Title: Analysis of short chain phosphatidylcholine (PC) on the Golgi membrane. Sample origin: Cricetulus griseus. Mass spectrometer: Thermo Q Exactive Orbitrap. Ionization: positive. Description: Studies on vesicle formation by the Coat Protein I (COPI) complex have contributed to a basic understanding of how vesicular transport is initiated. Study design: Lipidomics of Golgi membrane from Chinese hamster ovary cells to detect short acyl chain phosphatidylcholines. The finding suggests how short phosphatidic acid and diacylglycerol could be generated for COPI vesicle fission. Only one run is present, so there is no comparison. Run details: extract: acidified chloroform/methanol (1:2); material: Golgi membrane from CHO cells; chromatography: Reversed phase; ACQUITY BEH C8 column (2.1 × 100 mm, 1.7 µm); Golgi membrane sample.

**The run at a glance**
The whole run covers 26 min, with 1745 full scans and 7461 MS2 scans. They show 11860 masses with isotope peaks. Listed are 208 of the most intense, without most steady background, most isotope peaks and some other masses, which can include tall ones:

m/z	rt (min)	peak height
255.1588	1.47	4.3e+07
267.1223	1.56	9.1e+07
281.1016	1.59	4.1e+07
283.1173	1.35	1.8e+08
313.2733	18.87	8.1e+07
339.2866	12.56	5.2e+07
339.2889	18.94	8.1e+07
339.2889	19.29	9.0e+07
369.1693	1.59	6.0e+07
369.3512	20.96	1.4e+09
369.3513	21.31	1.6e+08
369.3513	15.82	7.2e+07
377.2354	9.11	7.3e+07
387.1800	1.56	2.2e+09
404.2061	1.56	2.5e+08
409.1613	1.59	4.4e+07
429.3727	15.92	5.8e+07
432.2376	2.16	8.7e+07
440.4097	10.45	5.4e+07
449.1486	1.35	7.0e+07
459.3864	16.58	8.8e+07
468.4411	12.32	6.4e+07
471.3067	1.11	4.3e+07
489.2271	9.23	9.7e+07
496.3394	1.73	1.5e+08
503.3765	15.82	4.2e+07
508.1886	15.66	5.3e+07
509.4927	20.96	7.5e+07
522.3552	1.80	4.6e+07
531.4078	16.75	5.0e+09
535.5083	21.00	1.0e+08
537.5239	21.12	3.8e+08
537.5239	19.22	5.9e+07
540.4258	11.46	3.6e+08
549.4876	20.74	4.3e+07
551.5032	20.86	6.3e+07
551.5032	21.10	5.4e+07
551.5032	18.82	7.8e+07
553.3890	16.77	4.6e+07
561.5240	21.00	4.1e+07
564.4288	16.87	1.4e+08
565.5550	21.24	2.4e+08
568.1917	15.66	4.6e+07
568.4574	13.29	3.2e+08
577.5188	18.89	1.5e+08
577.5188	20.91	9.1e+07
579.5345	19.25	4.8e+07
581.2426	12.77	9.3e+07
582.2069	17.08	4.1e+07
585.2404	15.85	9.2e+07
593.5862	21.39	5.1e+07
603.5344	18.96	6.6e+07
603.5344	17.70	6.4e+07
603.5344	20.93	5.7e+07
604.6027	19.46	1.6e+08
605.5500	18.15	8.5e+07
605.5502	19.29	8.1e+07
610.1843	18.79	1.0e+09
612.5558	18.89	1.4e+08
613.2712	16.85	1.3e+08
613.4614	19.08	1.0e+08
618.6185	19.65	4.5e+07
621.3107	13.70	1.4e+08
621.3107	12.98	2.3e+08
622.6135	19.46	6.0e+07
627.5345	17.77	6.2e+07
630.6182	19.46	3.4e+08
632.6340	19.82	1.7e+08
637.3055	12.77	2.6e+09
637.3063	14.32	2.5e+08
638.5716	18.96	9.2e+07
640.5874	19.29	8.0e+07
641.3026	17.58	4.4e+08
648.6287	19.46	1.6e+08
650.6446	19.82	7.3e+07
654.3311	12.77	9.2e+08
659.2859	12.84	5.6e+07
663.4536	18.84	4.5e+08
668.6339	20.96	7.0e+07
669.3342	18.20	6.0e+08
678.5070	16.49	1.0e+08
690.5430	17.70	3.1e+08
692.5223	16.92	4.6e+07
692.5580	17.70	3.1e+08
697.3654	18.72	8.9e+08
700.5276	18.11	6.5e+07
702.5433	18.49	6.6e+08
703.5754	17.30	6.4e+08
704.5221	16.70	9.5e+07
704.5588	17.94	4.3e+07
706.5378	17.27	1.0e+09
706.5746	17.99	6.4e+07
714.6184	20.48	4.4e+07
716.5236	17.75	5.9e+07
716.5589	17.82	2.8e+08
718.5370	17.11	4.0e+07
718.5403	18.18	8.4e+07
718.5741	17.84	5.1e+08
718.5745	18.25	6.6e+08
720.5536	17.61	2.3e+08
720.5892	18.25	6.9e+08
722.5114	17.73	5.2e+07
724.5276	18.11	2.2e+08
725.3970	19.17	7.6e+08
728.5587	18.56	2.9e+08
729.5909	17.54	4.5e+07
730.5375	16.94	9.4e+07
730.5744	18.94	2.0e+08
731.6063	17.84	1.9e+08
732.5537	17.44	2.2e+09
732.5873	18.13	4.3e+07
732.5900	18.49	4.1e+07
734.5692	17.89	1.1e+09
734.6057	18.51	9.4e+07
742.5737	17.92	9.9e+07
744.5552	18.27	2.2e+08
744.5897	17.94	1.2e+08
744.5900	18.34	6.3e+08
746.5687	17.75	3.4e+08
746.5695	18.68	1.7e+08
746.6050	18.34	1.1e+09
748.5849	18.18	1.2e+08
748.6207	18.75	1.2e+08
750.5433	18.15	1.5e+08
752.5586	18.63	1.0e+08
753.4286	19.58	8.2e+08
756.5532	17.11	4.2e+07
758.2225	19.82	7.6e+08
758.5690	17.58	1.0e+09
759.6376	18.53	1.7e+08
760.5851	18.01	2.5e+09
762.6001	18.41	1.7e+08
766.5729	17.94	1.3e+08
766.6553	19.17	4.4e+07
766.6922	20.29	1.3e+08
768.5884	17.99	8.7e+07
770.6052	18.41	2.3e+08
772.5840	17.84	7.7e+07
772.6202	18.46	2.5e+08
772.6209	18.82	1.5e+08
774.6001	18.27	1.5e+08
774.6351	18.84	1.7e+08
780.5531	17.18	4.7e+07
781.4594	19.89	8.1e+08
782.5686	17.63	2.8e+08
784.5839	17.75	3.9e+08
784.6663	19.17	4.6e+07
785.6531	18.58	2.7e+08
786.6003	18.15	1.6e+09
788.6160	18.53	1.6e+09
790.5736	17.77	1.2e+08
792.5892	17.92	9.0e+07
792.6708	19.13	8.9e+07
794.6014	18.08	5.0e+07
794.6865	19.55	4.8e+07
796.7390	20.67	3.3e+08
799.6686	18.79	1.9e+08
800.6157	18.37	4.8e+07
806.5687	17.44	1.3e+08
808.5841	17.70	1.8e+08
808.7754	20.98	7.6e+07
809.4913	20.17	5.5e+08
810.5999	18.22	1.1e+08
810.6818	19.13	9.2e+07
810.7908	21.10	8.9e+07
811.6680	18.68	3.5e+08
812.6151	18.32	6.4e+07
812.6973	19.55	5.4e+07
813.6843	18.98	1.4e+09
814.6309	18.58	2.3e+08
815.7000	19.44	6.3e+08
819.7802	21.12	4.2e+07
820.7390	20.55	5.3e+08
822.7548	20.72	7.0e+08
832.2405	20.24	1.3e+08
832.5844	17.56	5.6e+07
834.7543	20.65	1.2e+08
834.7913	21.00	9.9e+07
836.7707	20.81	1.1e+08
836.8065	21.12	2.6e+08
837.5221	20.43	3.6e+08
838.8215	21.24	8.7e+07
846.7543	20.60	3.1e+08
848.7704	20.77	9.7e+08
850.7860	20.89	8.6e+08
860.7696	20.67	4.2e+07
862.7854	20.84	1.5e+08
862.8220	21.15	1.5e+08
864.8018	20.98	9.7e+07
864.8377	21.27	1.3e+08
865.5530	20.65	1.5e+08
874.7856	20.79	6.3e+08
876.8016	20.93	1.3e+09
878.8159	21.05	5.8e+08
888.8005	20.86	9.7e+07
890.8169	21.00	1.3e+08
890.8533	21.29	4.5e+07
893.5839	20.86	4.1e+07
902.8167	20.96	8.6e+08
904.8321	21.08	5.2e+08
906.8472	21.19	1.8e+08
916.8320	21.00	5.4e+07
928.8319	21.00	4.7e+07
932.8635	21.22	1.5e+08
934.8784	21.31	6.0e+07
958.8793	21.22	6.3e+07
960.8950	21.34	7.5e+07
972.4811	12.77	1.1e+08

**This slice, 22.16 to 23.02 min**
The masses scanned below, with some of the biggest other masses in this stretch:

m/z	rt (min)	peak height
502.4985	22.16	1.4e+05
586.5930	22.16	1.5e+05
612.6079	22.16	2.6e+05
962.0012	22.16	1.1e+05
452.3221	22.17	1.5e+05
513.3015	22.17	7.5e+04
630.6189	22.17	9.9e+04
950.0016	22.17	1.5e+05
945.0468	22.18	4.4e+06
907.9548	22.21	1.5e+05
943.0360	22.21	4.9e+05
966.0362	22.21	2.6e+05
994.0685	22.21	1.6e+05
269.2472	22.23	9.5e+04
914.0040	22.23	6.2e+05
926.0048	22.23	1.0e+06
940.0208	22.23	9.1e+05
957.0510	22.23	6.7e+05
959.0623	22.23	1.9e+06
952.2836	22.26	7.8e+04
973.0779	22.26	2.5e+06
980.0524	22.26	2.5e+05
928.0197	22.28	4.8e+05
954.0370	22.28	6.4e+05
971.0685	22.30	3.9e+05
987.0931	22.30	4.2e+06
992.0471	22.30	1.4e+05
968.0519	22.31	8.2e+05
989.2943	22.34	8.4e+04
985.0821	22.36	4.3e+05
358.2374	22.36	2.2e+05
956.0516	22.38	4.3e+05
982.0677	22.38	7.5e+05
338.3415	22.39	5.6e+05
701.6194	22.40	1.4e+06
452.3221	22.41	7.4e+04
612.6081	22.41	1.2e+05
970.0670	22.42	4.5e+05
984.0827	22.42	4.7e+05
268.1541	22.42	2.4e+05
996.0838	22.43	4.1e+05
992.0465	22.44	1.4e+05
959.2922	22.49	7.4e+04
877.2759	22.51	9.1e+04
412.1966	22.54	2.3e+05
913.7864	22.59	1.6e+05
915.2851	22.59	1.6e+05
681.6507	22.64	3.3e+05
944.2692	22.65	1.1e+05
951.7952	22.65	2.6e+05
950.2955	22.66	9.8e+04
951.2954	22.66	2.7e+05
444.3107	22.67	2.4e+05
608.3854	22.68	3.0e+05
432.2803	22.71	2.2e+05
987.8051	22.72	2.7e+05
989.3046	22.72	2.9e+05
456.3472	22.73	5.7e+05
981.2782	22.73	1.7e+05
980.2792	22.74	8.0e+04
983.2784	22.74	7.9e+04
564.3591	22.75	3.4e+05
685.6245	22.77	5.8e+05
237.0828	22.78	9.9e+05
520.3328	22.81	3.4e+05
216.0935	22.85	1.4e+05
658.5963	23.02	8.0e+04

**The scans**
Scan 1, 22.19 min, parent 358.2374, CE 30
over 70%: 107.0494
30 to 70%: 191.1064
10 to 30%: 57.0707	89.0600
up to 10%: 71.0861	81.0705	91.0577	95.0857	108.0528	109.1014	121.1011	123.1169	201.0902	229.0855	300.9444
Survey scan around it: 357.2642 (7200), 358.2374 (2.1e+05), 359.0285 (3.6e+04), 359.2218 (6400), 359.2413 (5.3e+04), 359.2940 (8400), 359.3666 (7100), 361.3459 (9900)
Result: Likely formula C22H28O3 ([M+NH4]+, ion C22H32NO3+). Confidence 0.94.
Possible structures for C22H28O3 [M+NH4]+ (probability): (4-tert-butylphenyl) 2-(4-tert-butylphenoxy)acetate, CC(C)(C)c1ccc(OCC(=O)Oc2ccc(C(C)(C)C)cc2)cc1 0.06 | CC(C)(C)c1cc(Cc2ccc(OC=O)c(C(C)(C)C)c2)ccc1O (in silico) 0.05 | other 0.89
Peaks: m/z 229.0855 C14H13O3+ (loss of C8H19N) | m/z 191.1064 C12H15O2+ (loss of C10H17NO) | m/z 121.1011 C9H13+ | m/z 109.1014 C8H13+ | m/z 107.0494 C7H7O+ | m/z 95.0857 C7H11+ | m/z 81.0705 C6H9+ | m/z 71.0861 C5H11+ | m/z 57.0707 C4H9+

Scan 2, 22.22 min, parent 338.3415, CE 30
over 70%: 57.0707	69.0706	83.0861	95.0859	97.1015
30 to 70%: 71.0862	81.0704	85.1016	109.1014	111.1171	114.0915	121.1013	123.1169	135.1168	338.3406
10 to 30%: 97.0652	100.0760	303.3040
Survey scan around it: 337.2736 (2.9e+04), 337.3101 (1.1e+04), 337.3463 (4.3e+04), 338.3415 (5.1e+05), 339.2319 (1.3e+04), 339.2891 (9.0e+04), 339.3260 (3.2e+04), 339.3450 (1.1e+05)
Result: Likely formula C22H43NO ([M+H]+, ion C22H44NO+). Confidence 0.93.
Peaks: m/z 338.3406 C22H44NO+ (precursor) | m/z 135.1168 C10H15+ | m/z 121.1013 C9H13+ | m/z 114.0915 C6H12NO+ | m/z 111.1171 C8H15+ | m/z 109.1014 C8H13+ | m/z 100.0760 C5H10NO+ | m/z 97.1015 C7H13+ | m/z 97.0652 C6H9O+ | m/z 95.0859 C7H11+ | m/z 85.1016 C6H13+ | m/z 83.0861 C6H11+ | m/z 81.0704 C6H9+ | m/z 71.0862 C5H11+ | m/z 69.0706 C5H9+ | m/z 57.0707 C4H9+

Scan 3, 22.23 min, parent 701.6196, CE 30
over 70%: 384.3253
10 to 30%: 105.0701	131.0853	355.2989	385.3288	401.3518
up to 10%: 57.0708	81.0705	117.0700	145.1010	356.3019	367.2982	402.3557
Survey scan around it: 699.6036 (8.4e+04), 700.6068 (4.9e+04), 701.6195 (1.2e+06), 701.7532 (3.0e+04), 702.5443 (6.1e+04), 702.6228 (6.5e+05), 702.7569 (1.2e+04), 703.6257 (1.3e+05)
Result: Ranked ion formulas (unconfirmed): C44H81N2O4+, score 0.67. Under C44H81N2O4+: fragment formulas: 384.3253 C26H42NO+, 355.2989 C25H39O+, 145.1010 C11H13+, 131.0853 C10H11+, 117.0700 C9H9+, 105.0701 C8H9+, 81.0705 C6H9+, 57.0708 C4H9+. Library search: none.

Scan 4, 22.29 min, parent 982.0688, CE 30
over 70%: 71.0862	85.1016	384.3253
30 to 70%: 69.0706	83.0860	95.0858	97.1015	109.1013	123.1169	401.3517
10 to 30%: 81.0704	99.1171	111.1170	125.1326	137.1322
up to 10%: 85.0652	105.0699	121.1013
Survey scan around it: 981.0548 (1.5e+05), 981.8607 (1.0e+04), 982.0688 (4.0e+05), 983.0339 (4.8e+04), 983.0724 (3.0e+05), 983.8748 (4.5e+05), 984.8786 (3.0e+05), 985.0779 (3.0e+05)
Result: Fragments with one fitting formula: 137.1322 C10H17+, 125.1326 C9H17+, 121.1013 C9H13+, 111.1170 C8H15+, 109.1013 C8H13+, 105.0699 C8H9+, 99.1171 C7H15+, 97.1015 C7H13+, 95.0858 C7H11+, 85.1016 C6H13+, 85.0652 C5H9O+, 83.0860 C6H11+, 81.0704 C6H9+, 71.0862 C5H11+, 69.0706 C5H9+. Formula: undetermined. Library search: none.

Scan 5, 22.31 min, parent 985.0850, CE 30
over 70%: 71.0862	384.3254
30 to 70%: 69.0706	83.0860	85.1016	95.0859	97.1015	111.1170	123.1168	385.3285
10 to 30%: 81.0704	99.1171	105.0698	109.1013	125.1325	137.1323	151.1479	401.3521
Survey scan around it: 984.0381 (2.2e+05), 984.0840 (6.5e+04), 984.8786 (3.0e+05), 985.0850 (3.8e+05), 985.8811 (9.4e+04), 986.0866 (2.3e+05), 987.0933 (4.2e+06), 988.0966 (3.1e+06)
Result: Fragments with one fitting formula: 151.1479 C11H19+, 137.1323 C10H17+, 125.1325 C9H17+, 111.1170 C8H15+, 109.1013 C8H13+, 105.0698 C8H9+, 99.1171 C7H15+, 97.1015 C7H13+, 95.0859 C7H11+, 85.1016 C6H13+, 83.0860 C6H11+, 81.0704 C6H9+, 71.0862 C5H11+, 69.0706 C5H9+. Formula: undetermined. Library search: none. The spectrum may be mixed.

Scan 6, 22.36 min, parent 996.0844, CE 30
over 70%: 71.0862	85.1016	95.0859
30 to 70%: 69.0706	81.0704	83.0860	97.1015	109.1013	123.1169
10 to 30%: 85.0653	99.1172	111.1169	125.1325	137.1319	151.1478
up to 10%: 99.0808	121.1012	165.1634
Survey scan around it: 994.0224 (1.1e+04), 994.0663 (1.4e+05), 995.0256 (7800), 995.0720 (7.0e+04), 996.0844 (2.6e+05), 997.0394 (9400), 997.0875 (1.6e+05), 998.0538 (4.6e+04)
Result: Fragments with one fitting formula: 125.1325 C9H17+, 121.1012 C9H13+, 111.1169 C8H15+, 109.1013 C8H13+, 99.1172 C7H15+, 99.0808 C6H11O+, 97.1015 C7H13+, 95.0859 C7H11+, 85.1016 C6H13+, 85.0653 C5H9O+, 83.0860 C6H11+, 81.0704 C6H9+, 71.0862 C5H11+, 69.0706 C5H9+. Formula: undetermined. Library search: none.

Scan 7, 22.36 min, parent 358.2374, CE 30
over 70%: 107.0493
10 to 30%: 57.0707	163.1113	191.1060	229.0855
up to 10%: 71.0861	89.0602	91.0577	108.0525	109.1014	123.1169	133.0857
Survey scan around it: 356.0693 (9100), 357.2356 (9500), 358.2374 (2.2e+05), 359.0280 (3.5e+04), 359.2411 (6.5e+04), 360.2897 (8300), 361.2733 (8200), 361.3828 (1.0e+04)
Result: Likely formula C22H28O3 ([M+NH4]+, ion C22H32NO3+). Confidence 0.97.
Possible structures for C22H28O3 [M+NH4]+ (probability): (4-tert-butylphenyl) 2-(4-tert-butylphenoxy)acetate, CC(C)(C)c1ccc(OCC(=O)Oc2ccc(C(C)(C)C)cc2)cc1 0.06 | CC(C)(C)c1cc(Cc2ccc(OC=O)c(C(C)(C)C)c2)ccc1O (in silico) 0.05 | other 0.89
Peaks: m/z 229.0855 C14H13O3+ (loss of C8H19N) | m/z 163.1113 C11H15O+ (loss of C11H17NO2) | m/z 109.1014 C8H13+ | m/z 107.0493 C7H7O+ | m/z 71.0861 C5H11+ | m/z 57.0707 C4H9+

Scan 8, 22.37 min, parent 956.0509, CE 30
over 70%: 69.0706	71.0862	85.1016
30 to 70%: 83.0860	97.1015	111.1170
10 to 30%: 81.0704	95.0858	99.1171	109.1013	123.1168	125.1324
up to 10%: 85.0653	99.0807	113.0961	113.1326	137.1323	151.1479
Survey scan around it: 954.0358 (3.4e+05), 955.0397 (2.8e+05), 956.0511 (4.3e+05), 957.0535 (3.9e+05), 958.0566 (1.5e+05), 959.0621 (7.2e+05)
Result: Fragments with one fitting formula: 125.1324 C9H17+, 111.1170 C8H15+, 109.1013 C8H13+, 99.1171 C7H15+, 99.0807 C6H11O+, 97.1015 C7H13+, 95.0858 C7H11+, 85.1016 C6H13+, 85.0653 C5H9O+, 83.0860 C6H11+, 81.0704 C6H9+, 71.0862 C5H11+, 69.0706 C5H9+. Formula: undetermined. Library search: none.

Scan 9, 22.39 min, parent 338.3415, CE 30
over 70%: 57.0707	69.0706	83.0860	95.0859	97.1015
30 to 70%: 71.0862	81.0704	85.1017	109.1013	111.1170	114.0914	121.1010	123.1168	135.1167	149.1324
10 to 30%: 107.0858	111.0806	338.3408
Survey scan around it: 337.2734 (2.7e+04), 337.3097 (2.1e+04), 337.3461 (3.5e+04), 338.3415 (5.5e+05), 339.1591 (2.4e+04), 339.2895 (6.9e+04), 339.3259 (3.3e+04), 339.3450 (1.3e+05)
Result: Lipid FA 22:1 amide (C22H43NO, [M+H]+), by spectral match. Double-bond position and branching are not determined. Class: fatty acid amide.
Peaks: m/z 338.3408 C22H44NO+ (precursor) | m/z 149.1324 C11H17+ | m/z 135.1167 C10H15+ | m/z 121.1010 C9H13+ | m/z 114.0914 C6H12NO+ | m/z 111.1170 C8H15+ | m/z 111.0806 C7H11O+ | m/z 109.1013 C8H13+ | m/z 107.0858 C8H11+ | m/z 97.1015 C7H13+ | m/z 95.0859 C7H11+ | m/z 85.1017 C6H13+ | m/z 83.0860 C6H11+ | m/z 81.0704 C6H9+ | m/z 71.0862 C5H11+ | m/z 69.0706 C5H9+ | m/z 57.0707 C4H9+

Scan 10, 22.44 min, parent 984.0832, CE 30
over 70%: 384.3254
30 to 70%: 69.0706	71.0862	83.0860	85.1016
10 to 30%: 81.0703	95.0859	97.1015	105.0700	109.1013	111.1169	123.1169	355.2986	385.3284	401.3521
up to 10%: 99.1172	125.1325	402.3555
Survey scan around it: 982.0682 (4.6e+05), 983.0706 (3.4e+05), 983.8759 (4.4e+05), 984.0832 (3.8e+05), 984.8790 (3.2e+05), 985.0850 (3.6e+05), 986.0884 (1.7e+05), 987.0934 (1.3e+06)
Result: Fragments with one fitting formula: 125.1325 C9H17+, 111.1169 C8H15+, 109.1013 C8H13+, 105.0700 C8H9+, 99.1172 C7H15+, 97.1015 C7H13+, 95.0859 C7H11+, 85.1016 C6H13+, 83.0860 C6H11+, 81.0703 C6H9+, 71.0862 C5H11+, 69.0706 C5H9+. Formula: undetermined. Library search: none. The spectrum may be mixed.

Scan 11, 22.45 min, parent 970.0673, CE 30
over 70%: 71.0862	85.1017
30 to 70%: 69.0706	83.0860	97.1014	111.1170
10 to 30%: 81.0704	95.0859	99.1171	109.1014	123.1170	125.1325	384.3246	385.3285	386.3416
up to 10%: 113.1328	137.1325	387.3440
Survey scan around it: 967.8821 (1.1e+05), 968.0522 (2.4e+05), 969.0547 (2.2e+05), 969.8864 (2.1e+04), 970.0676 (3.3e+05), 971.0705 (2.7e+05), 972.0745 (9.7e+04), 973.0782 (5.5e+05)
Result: Fragments with one fitting formula: 137.1325 C10H17+, 125.1325 C9H17+, 113.1328 C8H17+, 111.1170 C8H15+, 109.1014 C8H13+, 99.1171 C7H15+, 97.1014 C7H13+, 95.0859 C7H11+, 85.1017 C6H13+, 83.0860 C6H11+, 81.0704 C6H9+, 71.0862 C5H11+, 69.0706 C5H9+. Formula: undetermined. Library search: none.

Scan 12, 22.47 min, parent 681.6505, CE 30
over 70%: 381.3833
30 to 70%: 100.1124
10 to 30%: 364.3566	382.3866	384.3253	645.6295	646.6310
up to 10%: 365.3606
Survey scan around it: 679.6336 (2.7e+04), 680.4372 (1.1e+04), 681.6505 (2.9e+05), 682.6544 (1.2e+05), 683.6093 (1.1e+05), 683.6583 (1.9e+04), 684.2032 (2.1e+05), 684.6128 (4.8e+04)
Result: Tentatively CCCCCCC(O)CCCCCCCCCCC(=O)NCCCCCCNC(=O)CCCCCCCCCCC(O)CCCCCC or a related isomer (C42H84N2O4, [M+H]+). Confidence 0.55. Class: Fatty Acyls.
Peaks: m/z 645.6295 C42H81N2O2+ (loss of 2 H2O) | m/z 381.3833 C24H49N2O+ | m/z 100.1124 C6H14N+

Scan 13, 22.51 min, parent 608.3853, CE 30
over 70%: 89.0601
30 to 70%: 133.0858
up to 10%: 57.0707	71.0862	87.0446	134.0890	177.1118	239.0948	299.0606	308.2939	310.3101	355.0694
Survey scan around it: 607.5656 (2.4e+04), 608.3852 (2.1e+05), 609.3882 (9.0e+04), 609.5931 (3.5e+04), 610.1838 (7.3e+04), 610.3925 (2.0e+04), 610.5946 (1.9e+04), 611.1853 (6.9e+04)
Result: [M+NH4]+ of C26H54O14: HO-PEG13-OH, OCCOCCOCCOCCOCCOCCOCCOCCOCCOCCOCCOCCOCCO. Confidence 0.93. Class: Organooxygen compounds.
Possible structures for C26H54O14 [M+NH4]+ (probability): HO-PEG13-OH, OCCOCCOCCOCCOCCOCCOCCOCCOCCOCCOCCOCCOCCO 0.93 | other 0.07
Peaks: m/z 310.3101 C20H40NO+ | m/z 299.0606 C9H15O11+ | m/z 177.1118 C8H17O4+ from *CCOCCOCCOCCO | m/z 133.0858 C6H13O3+ from *CCOCCOCCO | m/z 89.0601 C4H9O2+ from *CCOCCO | m/z 87.0446 C4H7O2+ | m/z 71.0862 C5H11+ | m/z 57.0707 C4H9+

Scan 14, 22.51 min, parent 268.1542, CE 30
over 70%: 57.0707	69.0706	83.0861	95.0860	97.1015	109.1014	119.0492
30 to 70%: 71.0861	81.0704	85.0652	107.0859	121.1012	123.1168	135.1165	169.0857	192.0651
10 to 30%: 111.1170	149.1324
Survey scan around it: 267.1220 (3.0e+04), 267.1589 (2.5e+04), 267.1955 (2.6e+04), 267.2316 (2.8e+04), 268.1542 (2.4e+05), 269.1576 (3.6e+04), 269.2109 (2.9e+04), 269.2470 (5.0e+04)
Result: Likely formula C14H18O4 ([M+NH4]+, ion C14H22NO4+). Confidence 0.88.
Peaks: m/z 169.0857 C9H13O3+ (loss of C5H9NO) | m/z 149.1324 C11H17+ (loss of C3H5NO4) | m/z 135.1165 C10H15+ (loss of C4H7NO4) | m/z 121.1012 C9H13+ (loss of C5H9NO4) | m/z 119.0492 C8H7O+ (loss of C6H15NO3) | m/z 111.1170 C8H15+ (loss of C6H7NO4) | m/z 109.1014 C8H13+ (loss of C6H9NO4) | m/z 107.0859 C8H11+ (loss of C6H11NO4) | m/z 97.1015 C7H13+ (loss of C7H9NO4) | m/z 95.0860 C7H11+ (loss of C7H11NO4) | m/z 85.0652 C5H9O+ (loss of C9H13NO3) | m/z 83.0861 C6H11+ (loss of C8H11NO4) | m/z 81.0704 C6H9+ (loss of C8H13NO4) | m/z 71.0861 C5H11+ (loss of C9H11NO4) | m/z 69.0706 C5H9+ (loss of C9H13NO4) | m/z 57.0707 C4H9+

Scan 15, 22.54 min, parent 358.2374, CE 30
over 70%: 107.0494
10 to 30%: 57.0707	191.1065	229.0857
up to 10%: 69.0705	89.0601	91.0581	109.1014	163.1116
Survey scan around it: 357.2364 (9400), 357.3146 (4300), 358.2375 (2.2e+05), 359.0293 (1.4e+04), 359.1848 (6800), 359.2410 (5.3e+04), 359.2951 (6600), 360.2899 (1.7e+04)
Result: Likely formula C22H28O3 ([M+NH4]+, ion C22H32NO3+). Confidence 0.96.
Possible structures for C22H28O3 [M+NH4]+ (probability): (4-tert-butylphenyl) 2-(4-tert-butylphenoxy)acetate, CC(C)(C)c1ccc(OCC(=O)Oc2ccc(C(C)(C)C)cc2)cc1 0.06 | CC(C)(C)c1cc(Cc2ccc(OC=O)c(C(C)(C)C)c2)ccc1O (in silico) 0.05 | other 0.89
Peaks: m/z 229.0857 C14H13O3+ (loss of C8H19N) | m/z 191.1065 C12H15O2+ (loss of C10H17NO) | m/z 163.1116 C11H15O+ (loss of C11H17NO2) | m/z 109.1014 C8H13+ | m/z 107.0494 C7H7O+ | m/z 69.0705 C5H9+ | m/z 57.0707 C4H9+

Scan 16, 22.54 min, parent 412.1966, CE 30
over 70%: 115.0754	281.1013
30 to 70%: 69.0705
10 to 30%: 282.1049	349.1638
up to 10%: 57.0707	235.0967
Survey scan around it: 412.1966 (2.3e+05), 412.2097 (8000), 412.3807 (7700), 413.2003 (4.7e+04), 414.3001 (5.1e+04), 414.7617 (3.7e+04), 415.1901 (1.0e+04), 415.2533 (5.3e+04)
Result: Likely formula C20H26O8 ([M+NH4]+, ion C20H30NO8+). Confidence 0.96. Class: Benzene and substituted derivatives.
Peaks: m/z 235.0967 C13H15O4+ (loss of C7H15NO4) | m/z 115.0754 C6H11O2+ | m/z 69.0705 C5H9+ | m/z 57.0707 C4H9+

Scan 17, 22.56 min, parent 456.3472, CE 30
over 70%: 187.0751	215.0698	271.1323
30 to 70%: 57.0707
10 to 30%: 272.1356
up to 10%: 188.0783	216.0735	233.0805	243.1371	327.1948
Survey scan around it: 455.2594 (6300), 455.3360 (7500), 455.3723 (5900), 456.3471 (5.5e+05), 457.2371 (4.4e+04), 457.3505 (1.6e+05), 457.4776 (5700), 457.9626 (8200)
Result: Tentative composition C29H46NO3+. Confidence 0.79.
Peaks: m/z 215.0698 C13H11O3+ | m/z 187.0751 C12H11O2+ | m/z 57.0707 C4H9+

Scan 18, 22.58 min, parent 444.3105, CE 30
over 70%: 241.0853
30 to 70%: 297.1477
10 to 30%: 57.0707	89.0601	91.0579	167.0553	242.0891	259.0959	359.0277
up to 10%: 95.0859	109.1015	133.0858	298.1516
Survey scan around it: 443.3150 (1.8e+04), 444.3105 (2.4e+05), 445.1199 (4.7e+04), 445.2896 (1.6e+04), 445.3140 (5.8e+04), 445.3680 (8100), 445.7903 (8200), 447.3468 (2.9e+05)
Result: Likely formula C27H38O4 ([M+NH4]+, ion C27H42NO4+).

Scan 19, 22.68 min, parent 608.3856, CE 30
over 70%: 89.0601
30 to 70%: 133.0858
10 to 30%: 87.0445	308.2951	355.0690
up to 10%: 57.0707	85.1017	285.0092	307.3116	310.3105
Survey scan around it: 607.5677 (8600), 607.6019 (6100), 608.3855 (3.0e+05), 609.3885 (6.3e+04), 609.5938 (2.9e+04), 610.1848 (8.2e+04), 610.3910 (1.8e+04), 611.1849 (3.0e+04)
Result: [M+NH4]+ of C26H54O14: HO-PEG13-OH, OCCOCCOCCOCCOCCOCCOCCOCCOCCOCCOCCOCCOCCO. Confidence 0.92. Class: Organooxygen compounds.
Possible structures for C26H54O14 [M+NH4]+ (probability): HO-PEG13-OH, OCCOCCOCCOCCOCCOCCOCCOCCOCCOCCOCCOCCOCCO 0.92 | other 0.08
Peaks: m/z 310.3105 C20H40NO+ | m/z 308.2951 C20H38NO+ | m/z 133.0858 C6H13O3+ from *CCOCCOCCO | m/z 89.0601 C4H9O2+ from *CCOCCO | m/z 87.0445 C4H7O2+ | m/z 85.1017 C6H13+ | m/z 57.0707 C4H9+

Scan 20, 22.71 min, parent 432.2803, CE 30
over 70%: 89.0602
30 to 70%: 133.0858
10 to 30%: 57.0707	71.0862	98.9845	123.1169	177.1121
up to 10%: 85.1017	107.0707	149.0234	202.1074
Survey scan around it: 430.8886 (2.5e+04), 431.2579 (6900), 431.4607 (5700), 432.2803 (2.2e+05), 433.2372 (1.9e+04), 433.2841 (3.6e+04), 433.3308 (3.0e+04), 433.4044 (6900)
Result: Likely Nonaethylene glycol, OCCOCCOCCOCCOCCOCCOCCOCCOCCO (C18H38O10, [M+NH4]+). Confidence 0.84.
Possible structures for C18H38O10 [M+NH4]+ (probability): Nonaethylene glycol, OCCOCCOCCOCCOCCOCCOCCOCCOCCO 0.84 | other 0.16
Peaks: m/z 202.1074 C9H16NO4+ | m/z 177.1121 C8H17O4+ from *CCOCCOCCOCCO | m/z 149.0234 C8H5O3+ | m/z 133.0858 C6H13O3+ from *CCOCCOCCO | m/z 107.0707 C4H11O3+ from *OCCOCCO | m/z 89.0602 C4H9O2+ from *CCOCCO | m/z 85.1017 C6H13+ | m/z 71.0862 C5H11+ | m/z 57.0707 C4H9+

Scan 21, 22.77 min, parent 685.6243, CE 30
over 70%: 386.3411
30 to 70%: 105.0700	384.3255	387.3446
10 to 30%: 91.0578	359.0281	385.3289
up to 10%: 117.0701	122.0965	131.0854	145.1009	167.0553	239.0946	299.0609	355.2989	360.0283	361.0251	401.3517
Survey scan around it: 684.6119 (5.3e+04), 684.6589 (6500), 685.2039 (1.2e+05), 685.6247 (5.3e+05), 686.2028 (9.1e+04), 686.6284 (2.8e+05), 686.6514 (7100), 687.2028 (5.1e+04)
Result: Ranked ion formulas (unconfirmed): C44H81N2O3+, score 0.62. The first would be C44H80N2O3 as [M+H]+. Under C44H81N2O3+: peaks explained: 386.3411 C26H44NO+, 384.3255 C26H42NO+, 355.2989 C25H39O+, 145.1009 C11H13+, 131.0854 C10H11+, 122.0965 C8H12N+, 117.0701 C9H9+, 105.0700 C8H9+. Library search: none.

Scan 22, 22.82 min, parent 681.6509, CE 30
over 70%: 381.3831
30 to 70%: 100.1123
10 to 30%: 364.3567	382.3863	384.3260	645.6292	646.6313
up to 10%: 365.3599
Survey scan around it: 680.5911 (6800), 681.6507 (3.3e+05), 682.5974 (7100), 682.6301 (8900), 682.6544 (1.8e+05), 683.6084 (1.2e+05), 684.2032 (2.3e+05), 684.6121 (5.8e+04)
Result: Composition C42H85N2O4+; not identified further.

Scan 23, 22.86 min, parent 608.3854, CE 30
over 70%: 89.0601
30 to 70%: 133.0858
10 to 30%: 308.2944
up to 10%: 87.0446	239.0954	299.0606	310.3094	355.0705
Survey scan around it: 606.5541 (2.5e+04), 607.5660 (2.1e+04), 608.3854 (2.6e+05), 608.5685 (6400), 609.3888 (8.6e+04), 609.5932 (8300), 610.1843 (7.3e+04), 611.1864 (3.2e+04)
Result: [M+NH4]+ of C26H54O14: HO-PEG13-OH, OCCOCCOCCOCCOCCOCCOCCOCCOCCOCCOCCOCCOCCO. Confidence 0.93. Class: Organooxygen compounds.
Possible structures for C26H54O14 [M+NH4]+ (probability): HO-PEG13-OH, OCCOCCOCCOCCOCCOCCOCCOCCOCCOCCOCCOCCOCCO 0.93 | other 0.07
Peaks: m/z 308.2944 C20H38NO+ | m/z 299.0606 C9H15O11+ | m/z 133.0858 C6H13O3+ from *CCOCCOCCO | m/z 89.0601 C4H9O2+ from *CCOCCO | m/z 87.0446 C4H7O2+

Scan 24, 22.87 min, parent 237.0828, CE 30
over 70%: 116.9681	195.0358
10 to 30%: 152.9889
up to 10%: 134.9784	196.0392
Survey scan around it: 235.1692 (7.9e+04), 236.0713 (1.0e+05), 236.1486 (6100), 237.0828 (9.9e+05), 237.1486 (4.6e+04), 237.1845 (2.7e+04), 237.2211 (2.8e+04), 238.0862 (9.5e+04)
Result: Reads as inorganic or metal-containing ion. Confidence 0.93.

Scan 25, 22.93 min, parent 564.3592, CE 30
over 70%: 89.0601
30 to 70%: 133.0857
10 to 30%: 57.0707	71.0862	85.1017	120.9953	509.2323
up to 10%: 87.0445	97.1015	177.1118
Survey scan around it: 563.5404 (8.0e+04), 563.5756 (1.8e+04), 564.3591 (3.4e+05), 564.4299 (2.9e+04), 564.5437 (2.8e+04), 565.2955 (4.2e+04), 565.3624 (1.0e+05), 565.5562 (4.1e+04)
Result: Tentatively dodecaethylene glycol, OCCOCCOCCOCCOCCOCCOCCOCCOCCOCCOCCOCCO or a related isomer (C24H50O13, [M+NH4]+). Confidence 0.65.
Possible structures for C24H50O13 [M+NH4]+ (probability): dodecaethylene glycol, OCCOCCOCCOCCOCCOCCOCCOCCOCCOCCOCCOCCO 0.43 | other 0.57
Peaks: m/z 177.1118 C8H17O4+ | m/z 133.0857 C6H13O3+ | m/z 97.1015 C7H13+ | m/z 89.0601 C4H9O2+ | m/z 87.0445 C4H7O2+ | m/z 85.1017 C6H13+ | m/z 71.0862 C5H11+ | m/z 57.0707 C4H9+

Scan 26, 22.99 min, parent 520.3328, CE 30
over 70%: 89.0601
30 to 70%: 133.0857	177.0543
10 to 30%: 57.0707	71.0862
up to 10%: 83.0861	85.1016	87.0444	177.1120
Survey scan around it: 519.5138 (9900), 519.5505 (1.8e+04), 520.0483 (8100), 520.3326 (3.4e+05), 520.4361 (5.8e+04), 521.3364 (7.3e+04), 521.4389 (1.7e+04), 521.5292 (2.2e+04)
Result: [M+NH4]+ of C22H46O12; best candidate, uncertain: undecaethylene glycol, OCCOCCOCCOCCOCCOCCOCCOCCOCCOCCOCCO. Confidence 0.64. Class: Organooxygen compounds.
Possible structures for C22H46O12 [M+NH4]+ (probability): undecaethylene glycol, OCCOCCOCCOCCOCCOCCOCCOCCOCCOCCOCCO 0.64 | other 0.36
Peaks: m/z 177.1120 C8H17O4+ | m/z 177.0543 C10H9O3+ | m/z 133.0857 C6H13O3+ | m/z 89.0601 C4H9O2+ | m/z 87.0444 C4H7O2+ | m/z 85.1016 C6H13+ | m/z 83.0861 C6H11+ | m/z 71.0862 C5H11+ | m/z 57.0707 C4H9+

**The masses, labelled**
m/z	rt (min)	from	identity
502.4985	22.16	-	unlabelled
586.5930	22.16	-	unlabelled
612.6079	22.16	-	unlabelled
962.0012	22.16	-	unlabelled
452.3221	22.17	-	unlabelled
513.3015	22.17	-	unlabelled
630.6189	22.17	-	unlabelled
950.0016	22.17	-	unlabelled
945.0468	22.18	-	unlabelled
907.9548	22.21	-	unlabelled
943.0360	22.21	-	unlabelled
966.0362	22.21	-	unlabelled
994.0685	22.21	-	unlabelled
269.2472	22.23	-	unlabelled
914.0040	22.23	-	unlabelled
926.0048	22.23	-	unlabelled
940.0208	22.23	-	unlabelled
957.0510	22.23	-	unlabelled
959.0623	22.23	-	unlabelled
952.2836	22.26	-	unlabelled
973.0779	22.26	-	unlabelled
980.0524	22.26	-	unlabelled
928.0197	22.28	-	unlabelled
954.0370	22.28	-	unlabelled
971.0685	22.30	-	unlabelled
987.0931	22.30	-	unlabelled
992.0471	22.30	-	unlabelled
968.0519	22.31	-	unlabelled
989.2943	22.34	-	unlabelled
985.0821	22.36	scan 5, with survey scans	probably an isotope peak of 984.0827
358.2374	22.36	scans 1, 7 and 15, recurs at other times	probably C22H28O3 [M+NH4]+ (perhaps background, or a peak's tail)
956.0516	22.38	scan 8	unlabelled
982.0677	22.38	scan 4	unlabelled
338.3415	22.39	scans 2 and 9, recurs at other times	putatively FA 22:1 amide, C22H43NO [M+H]+, usually a lab contaminant (perhaps background, or a peak's tail)
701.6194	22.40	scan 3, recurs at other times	unlabelled (perhaps background, or a peak's tail)
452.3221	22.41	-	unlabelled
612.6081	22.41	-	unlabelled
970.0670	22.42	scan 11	unlabelled
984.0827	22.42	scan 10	unlabelled
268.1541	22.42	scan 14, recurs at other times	probably C14H18O4 [M+NH4]+ (perhaps background, or a peak's tail)
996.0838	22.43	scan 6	unlabelled
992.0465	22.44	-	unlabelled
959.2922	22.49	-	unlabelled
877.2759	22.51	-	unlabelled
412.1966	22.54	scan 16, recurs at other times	probably C20H26O8 [M+NH4]+ (perhaps background, or a peak's tail)
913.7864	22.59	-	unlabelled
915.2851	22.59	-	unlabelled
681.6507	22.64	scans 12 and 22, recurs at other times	tentatively CCCCCCC(O)CCCCCCCCCCC(=O)NCCCCCCNC(=O)CCCCCCCCCCC(O)CCCCCC or an isomer, C42H84N2O4 [M+H]+, usually a lab contaminant (perhaps background, or a peak's tail)
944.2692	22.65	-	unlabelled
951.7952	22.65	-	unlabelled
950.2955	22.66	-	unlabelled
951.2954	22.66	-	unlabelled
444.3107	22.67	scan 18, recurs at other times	probably C27H38O4 [M+NH4]+ (perhaps background, or a peak's tail)
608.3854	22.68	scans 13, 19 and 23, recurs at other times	HO-PEG13-OH, C26H54O14 [M+NH4]+, usually a lab contaminant (perhaps background, or a peak's tail)
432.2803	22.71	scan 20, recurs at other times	likely Nonaethylene glycol, C18H38O10 [M+NH4]+, usually a lab contaminant (perhaps background, or a peak's tail)
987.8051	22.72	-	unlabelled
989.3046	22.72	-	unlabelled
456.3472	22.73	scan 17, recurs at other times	tentatively C29H46NO3+ (perhaps background, or a peak's tail)
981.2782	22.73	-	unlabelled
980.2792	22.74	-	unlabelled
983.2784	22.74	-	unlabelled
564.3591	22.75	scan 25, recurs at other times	tentatively dodecaethylene glycol or an isomer, C24H50O13 [M+NH4]+, usually a lab contaminant (perhaps background, or a peak's tail)
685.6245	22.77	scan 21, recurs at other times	unlabelled (perhaps background, or a peak's tail)
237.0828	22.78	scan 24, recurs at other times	probably an inorganic or metal-containing ion (perhaps background, or a peak's tail)
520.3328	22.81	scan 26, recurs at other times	tentatively undecaethylene glycol, C22H46O12 [M+NH4]+, usually a lab contaminant (perhaps background, or a peak's tail)
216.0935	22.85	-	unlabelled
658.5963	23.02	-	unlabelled